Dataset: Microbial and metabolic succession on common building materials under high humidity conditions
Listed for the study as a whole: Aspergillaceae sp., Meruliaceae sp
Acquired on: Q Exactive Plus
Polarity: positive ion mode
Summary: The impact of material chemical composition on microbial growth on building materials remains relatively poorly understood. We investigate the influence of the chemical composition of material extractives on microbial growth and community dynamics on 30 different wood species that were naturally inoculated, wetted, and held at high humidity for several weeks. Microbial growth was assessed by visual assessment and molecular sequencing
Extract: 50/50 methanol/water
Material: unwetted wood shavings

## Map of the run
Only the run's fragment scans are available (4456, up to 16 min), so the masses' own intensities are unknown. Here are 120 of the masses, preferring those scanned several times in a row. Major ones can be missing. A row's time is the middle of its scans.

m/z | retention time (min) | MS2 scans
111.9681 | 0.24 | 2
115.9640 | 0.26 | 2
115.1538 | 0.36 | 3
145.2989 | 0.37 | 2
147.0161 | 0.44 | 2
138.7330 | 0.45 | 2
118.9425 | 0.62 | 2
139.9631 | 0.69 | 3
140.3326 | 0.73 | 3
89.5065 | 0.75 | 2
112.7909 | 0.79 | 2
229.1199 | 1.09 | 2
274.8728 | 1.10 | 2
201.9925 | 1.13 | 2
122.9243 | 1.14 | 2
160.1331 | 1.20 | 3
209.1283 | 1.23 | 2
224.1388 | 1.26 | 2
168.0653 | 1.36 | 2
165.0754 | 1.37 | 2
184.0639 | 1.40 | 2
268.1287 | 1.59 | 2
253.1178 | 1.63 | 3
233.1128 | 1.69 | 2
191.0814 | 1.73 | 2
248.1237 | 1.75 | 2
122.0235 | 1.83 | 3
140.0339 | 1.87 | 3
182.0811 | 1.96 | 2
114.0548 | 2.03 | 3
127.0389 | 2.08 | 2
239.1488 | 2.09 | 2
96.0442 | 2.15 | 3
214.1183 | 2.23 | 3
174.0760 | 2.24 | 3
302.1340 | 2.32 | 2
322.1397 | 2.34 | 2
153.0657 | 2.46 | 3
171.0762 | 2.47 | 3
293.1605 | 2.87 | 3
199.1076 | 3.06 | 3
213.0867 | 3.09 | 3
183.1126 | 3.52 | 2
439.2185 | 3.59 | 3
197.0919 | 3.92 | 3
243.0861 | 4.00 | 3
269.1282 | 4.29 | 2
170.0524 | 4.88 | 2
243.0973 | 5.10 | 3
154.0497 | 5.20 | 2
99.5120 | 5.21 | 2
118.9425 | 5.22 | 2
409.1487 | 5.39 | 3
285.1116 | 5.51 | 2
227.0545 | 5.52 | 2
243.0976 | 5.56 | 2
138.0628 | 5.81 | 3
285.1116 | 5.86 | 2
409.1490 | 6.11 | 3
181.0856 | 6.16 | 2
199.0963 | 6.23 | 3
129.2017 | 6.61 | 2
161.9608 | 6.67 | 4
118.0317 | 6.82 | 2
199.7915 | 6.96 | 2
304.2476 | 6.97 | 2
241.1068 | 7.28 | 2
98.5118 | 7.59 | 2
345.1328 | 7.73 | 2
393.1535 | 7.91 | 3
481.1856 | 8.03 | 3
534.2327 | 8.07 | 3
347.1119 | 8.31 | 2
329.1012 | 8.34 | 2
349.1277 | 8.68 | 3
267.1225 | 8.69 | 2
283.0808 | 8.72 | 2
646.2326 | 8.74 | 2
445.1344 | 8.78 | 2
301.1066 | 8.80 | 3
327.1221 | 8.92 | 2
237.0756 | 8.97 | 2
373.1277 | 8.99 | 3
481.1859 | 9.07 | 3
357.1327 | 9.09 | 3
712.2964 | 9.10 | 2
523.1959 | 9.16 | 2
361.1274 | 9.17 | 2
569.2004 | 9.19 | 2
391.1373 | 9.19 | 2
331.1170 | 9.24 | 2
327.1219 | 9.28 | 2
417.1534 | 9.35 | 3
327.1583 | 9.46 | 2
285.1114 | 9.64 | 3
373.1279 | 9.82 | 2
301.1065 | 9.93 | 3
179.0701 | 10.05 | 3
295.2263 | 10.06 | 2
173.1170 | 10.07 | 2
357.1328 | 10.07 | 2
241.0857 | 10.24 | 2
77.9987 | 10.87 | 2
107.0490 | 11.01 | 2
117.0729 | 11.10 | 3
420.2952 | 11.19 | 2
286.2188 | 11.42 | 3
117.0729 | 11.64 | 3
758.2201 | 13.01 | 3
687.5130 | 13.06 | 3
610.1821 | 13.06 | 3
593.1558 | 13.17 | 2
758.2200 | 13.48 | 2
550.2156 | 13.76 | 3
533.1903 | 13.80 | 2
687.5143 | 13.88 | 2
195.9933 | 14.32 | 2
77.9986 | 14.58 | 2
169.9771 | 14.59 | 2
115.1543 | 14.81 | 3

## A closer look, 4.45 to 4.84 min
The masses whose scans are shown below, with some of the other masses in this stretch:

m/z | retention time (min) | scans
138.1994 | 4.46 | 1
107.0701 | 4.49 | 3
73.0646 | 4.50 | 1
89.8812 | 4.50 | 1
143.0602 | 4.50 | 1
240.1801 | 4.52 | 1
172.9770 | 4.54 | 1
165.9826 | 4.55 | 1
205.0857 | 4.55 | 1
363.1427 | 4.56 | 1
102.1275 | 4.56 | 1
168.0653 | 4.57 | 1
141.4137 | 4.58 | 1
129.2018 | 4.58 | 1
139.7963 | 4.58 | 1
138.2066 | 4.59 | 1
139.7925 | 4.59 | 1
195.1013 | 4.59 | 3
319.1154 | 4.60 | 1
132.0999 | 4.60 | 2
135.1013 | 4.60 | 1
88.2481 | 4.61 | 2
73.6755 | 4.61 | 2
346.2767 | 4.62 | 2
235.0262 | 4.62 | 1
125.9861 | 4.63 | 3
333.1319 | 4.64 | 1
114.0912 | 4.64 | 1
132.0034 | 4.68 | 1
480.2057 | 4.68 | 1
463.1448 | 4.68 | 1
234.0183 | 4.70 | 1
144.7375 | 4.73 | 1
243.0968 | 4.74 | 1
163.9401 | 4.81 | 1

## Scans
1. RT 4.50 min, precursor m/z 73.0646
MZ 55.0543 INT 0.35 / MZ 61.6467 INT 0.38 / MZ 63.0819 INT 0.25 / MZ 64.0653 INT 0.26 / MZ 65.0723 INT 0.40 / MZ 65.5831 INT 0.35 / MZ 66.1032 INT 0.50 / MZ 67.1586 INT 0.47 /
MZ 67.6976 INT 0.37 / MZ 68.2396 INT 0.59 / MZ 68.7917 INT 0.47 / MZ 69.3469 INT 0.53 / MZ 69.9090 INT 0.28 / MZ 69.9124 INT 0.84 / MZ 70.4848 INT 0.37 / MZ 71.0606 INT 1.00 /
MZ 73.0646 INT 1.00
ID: Ion formula C4H9O+; adduct and structure open. May be an in-source fragment.

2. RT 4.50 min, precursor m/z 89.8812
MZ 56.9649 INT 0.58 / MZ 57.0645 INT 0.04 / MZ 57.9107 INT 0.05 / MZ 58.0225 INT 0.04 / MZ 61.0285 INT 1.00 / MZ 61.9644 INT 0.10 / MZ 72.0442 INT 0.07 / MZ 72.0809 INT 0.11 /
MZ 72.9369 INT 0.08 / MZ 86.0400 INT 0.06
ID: No confident match or formula.

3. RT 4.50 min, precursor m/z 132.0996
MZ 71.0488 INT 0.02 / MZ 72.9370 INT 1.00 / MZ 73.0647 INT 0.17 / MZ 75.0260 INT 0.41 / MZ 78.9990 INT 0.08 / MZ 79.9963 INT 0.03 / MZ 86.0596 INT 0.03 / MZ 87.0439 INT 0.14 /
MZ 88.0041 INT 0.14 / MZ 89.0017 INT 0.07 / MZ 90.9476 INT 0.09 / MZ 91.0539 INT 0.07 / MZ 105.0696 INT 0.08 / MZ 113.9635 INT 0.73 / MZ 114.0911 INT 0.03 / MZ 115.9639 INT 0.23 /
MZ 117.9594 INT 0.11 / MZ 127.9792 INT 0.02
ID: No confident match or formula.

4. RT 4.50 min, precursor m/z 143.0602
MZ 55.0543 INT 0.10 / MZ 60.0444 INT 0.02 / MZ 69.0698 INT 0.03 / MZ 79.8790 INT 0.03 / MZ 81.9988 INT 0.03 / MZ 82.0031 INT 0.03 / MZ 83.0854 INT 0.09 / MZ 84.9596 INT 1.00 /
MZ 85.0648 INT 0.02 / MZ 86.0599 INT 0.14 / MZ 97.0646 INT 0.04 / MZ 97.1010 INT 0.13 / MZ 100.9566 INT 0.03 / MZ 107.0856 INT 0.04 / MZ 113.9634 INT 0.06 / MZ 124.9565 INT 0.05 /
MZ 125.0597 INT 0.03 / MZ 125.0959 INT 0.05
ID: Small ions: 83.0854 C6H11+.

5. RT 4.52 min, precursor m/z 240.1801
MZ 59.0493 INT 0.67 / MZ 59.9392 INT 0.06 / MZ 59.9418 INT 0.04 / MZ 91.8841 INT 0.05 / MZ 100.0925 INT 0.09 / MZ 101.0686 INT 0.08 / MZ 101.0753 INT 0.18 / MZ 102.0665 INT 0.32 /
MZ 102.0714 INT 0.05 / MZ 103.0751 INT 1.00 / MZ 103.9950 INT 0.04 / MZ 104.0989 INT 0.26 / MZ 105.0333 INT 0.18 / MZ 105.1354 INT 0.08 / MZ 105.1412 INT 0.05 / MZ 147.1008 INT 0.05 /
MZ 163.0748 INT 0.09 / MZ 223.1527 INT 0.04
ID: [M+NH4]+ of C10H22O5, probably Tetraglyme, COCCOCCOCCOCCOC. Estimated probability 0.77. Class: Organooxygen compounds. A better scan would help confirm this.
Ranked candidates for C10H22O5 [M+NH4]+: Tetraglyme, COCCOCCOCCOCCOC, p=0.77 | 1-methoxy-1-[1-[1-(1-methoxyethoxy)ethoxy]ethoxy]ethane, COC(C)OC(C)OC(C)OC(C)OC, p=0.04 | something else, p=0.19
Assigned peaks: m/z 59.0493 C3H7O+ | m/z 103.0751 C5H11O2+ (*CCOCCOC) | m/z 147.1008 C7H15O3+ (*CCOCCOCCOC)

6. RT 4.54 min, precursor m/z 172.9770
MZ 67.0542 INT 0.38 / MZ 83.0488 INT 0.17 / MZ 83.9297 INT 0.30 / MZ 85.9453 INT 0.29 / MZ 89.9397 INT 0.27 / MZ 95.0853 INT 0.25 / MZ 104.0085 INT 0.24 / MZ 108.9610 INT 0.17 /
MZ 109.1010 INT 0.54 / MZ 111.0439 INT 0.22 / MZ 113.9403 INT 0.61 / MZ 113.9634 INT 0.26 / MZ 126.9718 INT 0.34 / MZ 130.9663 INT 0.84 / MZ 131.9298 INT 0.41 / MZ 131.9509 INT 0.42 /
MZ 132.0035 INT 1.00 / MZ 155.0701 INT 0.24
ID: Reads as iron adduct ion (FeC4H7NO3+). Estimated probability 0.96.

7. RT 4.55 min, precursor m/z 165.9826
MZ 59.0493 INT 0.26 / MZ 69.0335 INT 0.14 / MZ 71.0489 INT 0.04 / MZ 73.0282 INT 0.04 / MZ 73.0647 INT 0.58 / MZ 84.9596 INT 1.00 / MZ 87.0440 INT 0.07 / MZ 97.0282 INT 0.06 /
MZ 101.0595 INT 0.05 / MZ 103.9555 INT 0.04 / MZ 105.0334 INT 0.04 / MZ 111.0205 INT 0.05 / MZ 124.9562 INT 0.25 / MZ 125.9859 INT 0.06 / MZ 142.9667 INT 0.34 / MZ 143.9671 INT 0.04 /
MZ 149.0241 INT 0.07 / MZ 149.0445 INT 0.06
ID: Reads as inorganic or metal-containing ion. A better scan would help confirm this. Estimated probability 0.78.

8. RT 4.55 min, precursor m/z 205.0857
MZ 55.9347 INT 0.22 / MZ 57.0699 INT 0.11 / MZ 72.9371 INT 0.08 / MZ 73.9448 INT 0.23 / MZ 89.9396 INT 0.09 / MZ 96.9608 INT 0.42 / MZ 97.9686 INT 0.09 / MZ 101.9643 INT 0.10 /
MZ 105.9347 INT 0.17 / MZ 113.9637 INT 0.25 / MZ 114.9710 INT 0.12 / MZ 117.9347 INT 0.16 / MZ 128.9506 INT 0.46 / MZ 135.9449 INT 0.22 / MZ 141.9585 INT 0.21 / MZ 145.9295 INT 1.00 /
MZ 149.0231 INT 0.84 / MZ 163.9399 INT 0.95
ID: Ion formula probably C12H13O3+. May be an in-source fragment. Much of the strong signal is not assigned to this ion.

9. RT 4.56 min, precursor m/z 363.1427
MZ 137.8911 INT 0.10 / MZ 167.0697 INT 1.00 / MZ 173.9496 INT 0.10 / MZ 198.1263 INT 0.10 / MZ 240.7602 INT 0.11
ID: Ion formula probably C19H23O7+. Estimated probability 0.82.
Assigned peaks: m/z 167.0697 C9H11O3+

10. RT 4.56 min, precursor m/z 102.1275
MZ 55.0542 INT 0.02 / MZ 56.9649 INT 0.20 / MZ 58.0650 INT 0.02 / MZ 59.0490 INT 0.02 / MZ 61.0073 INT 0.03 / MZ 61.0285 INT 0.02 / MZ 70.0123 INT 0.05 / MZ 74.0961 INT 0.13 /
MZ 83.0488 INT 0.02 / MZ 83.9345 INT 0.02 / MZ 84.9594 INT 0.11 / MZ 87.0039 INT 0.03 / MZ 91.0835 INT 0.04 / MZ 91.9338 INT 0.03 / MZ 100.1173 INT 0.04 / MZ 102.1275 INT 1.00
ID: C6H16N+; most likely C6H15N as [M+H]+. No structure assigned.

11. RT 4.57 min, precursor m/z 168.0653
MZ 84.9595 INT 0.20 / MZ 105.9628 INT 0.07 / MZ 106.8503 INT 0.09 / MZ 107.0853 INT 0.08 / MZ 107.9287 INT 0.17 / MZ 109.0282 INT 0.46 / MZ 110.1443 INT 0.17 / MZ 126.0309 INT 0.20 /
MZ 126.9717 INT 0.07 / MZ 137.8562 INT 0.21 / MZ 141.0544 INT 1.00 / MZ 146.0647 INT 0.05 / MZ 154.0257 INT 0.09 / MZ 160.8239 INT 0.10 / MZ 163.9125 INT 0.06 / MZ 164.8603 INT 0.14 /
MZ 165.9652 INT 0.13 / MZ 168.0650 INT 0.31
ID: Ion formula probably C8H10NO3+. Estimated probability 0.89.
Assigned peaks: m/z 109.0282 C6H5O2+ (C2H5NO lost) | m/z 126.0309 C6H6O3+• | m/z 141.0544 C7H9O3+ (HCN lost) | m/z 168.0650 C8H10NO3+ precursor

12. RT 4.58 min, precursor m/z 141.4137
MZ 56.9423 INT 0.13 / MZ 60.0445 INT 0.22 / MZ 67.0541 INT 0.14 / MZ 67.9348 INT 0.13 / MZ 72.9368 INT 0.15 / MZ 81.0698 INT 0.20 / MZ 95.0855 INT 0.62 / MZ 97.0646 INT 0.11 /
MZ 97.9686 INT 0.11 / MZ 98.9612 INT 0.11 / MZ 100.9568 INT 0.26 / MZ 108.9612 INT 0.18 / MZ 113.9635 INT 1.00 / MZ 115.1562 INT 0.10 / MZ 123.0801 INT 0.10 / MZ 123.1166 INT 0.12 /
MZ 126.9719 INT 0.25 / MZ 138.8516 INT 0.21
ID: Not annotated.

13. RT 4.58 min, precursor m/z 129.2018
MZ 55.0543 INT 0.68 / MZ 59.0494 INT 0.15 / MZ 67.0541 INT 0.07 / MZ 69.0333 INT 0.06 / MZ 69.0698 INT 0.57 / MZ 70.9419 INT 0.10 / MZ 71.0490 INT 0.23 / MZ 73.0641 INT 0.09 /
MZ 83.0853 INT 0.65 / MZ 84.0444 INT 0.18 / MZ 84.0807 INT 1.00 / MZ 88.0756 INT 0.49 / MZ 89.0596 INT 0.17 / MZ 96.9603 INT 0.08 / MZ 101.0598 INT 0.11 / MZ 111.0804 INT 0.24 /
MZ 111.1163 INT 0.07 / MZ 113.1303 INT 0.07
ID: No annotation.

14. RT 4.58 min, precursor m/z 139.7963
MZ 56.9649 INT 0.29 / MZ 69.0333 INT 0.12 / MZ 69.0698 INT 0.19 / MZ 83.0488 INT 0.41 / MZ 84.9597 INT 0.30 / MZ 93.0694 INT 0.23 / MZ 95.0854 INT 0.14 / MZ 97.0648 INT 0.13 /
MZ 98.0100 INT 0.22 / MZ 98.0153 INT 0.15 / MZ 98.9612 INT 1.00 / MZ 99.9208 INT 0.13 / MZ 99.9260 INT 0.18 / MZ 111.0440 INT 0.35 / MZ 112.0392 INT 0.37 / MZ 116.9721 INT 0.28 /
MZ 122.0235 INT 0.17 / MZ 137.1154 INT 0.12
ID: Not annotated.

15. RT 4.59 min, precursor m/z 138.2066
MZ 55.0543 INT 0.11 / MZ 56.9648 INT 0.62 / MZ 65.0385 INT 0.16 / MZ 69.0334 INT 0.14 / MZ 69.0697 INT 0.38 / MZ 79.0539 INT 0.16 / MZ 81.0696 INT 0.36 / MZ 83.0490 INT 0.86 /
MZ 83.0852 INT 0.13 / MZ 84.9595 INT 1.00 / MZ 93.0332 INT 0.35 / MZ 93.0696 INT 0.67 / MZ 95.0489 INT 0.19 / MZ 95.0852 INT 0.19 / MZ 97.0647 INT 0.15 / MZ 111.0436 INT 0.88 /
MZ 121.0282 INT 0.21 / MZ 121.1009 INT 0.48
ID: Unassigned.

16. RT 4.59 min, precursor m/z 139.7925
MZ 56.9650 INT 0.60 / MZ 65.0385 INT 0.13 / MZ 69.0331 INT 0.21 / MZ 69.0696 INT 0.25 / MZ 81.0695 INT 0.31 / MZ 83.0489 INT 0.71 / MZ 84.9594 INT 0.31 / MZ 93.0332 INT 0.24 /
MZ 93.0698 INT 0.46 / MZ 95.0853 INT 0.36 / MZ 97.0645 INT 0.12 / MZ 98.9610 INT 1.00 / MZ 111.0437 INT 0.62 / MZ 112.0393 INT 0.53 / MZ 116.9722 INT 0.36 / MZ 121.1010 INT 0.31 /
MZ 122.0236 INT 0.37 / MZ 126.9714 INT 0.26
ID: Not annotated.

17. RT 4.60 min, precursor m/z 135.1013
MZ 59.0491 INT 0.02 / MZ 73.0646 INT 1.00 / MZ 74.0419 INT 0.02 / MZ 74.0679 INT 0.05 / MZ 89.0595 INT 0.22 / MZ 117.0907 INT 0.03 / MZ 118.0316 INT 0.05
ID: [M+H]+ of C6H14O3, probably 2-(2-Ethoxyethoxy)ethanol, CCOCCOCCO. Estimated probability 0.80. Class: Organooxygen compounds.
Ranked candidates for C6H14O3 [M+H]+: 2-(2-Ethoxyethoxy)ethanol, CCOCCOCCO, p=0.80 | something else, p=0.20
Assigned peaks: m/z 73.0646 C4H9O+ (*CCOCC) | m/z 89.0595 C4H9O2+ (C2H6O lost)

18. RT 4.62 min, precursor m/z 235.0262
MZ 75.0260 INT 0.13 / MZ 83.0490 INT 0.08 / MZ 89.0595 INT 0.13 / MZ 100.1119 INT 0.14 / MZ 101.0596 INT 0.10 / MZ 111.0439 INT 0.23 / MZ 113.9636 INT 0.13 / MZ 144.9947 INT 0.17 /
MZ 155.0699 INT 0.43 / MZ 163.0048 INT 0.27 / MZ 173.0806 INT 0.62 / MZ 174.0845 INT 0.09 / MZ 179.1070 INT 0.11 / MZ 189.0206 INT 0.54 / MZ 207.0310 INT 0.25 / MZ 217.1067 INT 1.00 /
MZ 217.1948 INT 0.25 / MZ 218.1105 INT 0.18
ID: Losses from the precursor: CO to 207.0310, CH2O2 to 189.0206, SO3 to 155.0699. Small ions: 89.0595 C4H9O2+.

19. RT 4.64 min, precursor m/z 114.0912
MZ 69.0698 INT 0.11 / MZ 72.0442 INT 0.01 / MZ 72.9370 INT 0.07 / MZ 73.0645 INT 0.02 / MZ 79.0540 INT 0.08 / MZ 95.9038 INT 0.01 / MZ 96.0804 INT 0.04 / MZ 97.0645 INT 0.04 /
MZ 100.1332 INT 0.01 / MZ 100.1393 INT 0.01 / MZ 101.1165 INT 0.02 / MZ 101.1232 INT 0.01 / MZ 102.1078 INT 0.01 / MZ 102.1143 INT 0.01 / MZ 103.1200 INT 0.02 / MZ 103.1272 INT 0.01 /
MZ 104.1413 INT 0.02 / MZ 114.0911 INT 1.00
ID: C6H12NO+; most likely C6H11NO as [M+H]+. No structure assigned. Estimated probability 0.78.
Ranked candidates: Caprolactam, OC1=NCCCCC1 as [M+H]+, p=0.14 | Aminocaproic acid, NCCCCCC(=O)O as [M+H-H2O]+, p=0.05 | something else, p=0.81
Assigned peaks: m/z 69.0698 C5H9+ (CH3NO lost) | m/z 72.0442 C3H6NO+ (C3H6 lost) | m/z 73.0645 C4H9O+ (C2H3N lost) | m/z 79.0540 C6H7+ (H2O + NH3 lost) | m/z 96.0804 C6H10N+ (H2O lost) | m/z 97.0645 C6H9O+ (NH3 lost) | m/z 114.0911 C6H12NO+ precursor

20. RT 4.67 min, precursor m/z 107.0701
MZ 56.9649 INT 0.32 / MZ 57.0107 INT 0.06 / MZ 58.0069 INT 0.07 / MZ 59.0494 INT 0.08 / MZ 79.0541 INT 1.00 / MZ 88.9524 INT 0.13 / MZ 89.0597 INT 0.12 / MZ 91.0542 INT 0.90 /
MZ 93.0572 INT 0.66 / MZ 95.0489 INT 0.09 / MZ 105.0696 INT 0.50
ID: Ion formula C4H11O3+; adduct and structure open. Much of the strong signal is not assigned to this ion.

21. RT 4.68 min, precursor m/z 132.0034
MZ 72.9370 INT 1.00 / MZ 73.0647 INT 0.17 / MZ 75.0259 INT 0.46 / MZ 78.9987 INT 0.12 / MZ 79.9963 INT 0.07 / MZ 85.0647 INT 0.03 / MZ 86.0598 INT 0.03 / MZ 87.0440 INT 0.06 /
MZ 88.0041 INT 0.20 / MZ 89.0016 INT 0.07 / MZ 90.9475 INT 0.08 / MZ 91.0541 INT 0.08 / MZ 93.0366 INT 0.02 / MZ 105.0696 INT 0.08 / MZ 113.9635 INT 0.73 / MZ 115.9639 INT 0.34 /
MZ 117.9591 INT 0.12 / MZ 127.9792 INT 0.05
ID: Unknown.

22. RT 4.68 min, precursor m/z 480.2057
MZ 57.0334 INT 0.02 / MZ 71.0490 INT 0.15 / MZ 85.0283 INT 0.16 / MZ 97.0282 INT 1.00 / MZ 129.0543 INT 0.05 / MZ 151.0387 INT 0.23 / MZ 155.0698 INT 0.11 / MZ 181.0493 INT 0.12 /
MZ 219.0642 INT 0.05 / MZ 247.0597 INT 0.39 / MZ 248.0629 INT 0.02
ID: C20H34NO12+; most likely C20H30O12 as [M+NH4]+. No structure assigned. A better scan would help confirm this. Estimated probability 0.78.
Ranked candidates for C20H30O12 [M+NH4]+: COc1ccc(OC2OC(COC3OC(C)C(O)C(O)C3O)C(O)C(O)C2O)cc1OC, p=0.08 | COc1ccc(OC2OC(CO)C(O)C(O)C2OC2OC(C)C(O)C(O)C2O)cc1OC (in silico), p=0.05 | something else, p=0.87
Assigned peaks: m/z 71.0490 C4H7O+ | m/z 85.0283 C4H5O2+ | m/z 97.0282 C5H5O2+ | m/z 129.0543 C6H9O3+ | m/z 151.0387 C8H7O3+ | m/z 155.0698 C8H11O3+ | m/z 181.0493 C9H9O4+ | m/z 219.0642 C12H11O4+ | m/z 247.0597 C13H11O5+

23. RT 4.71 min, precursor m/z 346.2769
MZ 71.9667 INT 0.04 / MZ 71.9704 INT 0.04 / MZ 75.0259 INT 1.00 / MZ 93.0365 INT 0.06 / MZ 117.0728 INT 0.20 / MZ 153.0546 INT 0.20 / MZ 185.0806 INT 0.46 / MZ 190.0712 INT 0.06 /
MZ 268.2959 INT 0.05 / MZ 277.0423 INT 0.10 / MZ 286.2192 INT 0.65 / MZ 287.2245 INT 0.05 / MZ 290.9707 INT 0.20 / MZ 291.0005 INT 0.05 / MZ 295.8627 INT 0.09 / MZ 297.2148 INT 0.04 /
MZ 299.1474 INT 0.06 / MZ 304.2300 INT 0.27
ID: Losses from the precursor: C3H6 to 304.2300.

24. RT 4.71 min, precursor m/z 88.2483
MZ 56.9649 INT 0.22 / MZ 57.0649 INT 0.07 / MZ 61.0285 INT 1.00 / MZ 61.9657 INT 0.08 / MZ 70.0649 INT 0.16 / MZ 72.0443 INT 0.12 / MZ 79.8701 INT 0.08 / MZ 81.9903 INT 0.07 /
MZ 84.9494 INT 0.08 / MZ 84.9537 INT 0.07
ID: Not annotated.

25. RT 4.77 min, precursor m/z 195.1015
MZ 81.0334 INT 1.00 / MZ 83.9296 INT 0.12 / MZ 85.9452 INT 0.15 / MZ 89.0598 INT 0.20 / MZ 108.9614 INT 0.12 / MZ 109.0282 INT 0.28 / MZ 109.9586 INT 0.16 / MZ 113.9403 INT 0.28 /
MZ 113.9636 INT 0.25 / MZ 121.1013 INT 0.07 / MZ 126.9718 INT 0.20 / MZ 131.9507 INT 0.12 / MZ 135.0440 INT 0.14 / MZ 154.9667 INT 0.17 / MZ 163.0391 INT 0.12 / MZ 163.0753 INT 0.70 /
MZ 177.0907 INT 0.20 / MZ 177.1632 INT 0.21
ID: C11H15O3+; most likely C11H14O3 as [M+H]+. No structure assigned. Estimated probability 0.91.
Assigned peaks: m/z 81.0334 C5H5O+ | m/z 109.0282 C6H5O2+ (C5H10O lost) | m/z 121.1013 C9H13+ (C2H2O3 lost) | m/z 135.0440 C8H7O2+ (C3H8O lost) | m/z 163.0753 C10H11O2+ (CH4O lost) | m/z 177.0907 C11H13O2+ (H2O lost)

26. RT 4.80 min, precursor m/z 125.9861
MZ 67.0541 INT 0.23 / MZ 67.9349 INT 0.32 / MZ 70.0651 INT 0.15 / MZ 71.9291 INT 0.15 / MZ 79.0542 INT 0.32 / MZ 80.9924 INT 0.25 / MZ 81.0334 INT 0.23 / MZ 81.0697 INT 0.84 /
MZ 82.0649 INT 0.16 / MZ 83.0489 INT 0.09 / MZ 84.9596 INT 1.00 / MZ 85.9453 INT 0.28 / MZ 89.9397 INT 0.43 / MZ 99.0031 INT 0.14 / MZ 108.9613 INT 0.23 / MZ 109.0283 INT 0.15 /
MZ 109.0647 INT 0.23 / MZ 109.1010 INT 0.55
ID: Unknown.

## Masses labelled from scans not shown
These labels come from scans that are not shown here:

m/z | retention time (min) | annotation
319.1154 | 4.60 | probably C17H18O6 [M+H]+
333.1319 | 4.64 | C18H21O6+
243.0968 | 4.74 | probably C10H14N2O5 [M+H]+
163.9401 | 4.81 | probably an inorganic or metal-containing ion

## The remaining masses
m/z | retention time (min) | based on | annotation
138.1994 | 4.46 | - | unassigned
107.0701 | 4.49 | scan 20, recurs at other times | probably C4H11O3+ (the spectrum may be mixed) (perhaps background, or a peak's tail)
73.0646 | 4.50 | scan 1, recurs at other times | probably C4H9O+ (perhaps background, or a peak's tail)
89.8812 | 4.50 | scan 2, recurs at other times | unassigned (perhaps background, or a peak's tail)
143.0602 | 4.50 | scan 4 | unassigned
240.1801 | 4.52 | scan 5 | likely Tetraglyme, C10H22O5 [M+NH4]+, usually a lab contaminant
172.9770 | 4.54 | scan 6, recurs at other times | probably an iron adduct ion (perhaps background, or a peak's tail)
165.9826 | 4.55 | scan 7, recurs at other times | probably an inorganic or metal-containing ion (perhaps background, or a peak's tail)
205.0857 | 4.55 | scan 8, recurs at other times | tentatively C12H13O3+ (the spectrum may be mixed) (perhaps background, or a peak's tail)
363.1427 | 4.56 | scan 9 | tentatively C19H23O7+
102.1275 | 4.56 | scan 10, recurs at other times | probably C6H15N [M+H]+ (perhaps background, or a peak's tail)
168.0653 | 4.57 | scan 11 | tentatively C8H10NO3+
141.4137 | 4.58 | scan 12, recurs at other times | unassigned (perhaps background, or a peak's tail)
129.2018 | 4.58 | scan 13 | unassigned
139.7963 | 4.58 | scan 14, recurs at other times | unassigned (perhaps background, or a peak's tail)
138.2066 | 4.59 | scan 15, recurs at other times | unassigned (perhaps background, or a peak's tail)
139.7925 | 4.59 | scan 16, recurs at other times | unassigned (perhaps background, or a peak's tail)
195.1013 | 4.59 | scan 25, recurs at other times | probably C11H14O3 [M+H]+ (perhaps background, or a peak's tail)
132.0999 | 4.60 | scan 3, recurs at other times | unassigned (perhaps background, or a peak's tail)
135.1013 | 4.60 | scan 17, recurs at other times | likely 2-(2-Ethoxyethoxy)ethanol, C6H14O3 [M+H]+, usually a lab contaminant (perhaps background, or a peak's tail)
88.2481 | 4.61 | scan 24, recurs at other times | unassigned (perhaps background, or a peak's tail)
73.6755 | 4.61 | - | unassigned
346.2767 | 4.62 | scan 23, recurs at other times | unassigned (perhaps background, or a peak's tail)
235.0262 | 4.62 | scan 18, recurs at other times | unassigned (perhaps background, or a peak's tail)
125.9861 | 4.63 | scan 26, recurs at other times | unassigned (perhaps background, or a peak's tail)
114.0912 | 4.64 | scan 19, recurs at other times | probably C6H11NO [M+H]+ (perhaps background, or a peak's tail)
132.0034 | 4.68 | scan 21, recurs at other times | unassigned (perhaps background, or a peak's tail)
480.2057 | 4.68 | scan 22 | probably C20H30O12 [M+NH4]+
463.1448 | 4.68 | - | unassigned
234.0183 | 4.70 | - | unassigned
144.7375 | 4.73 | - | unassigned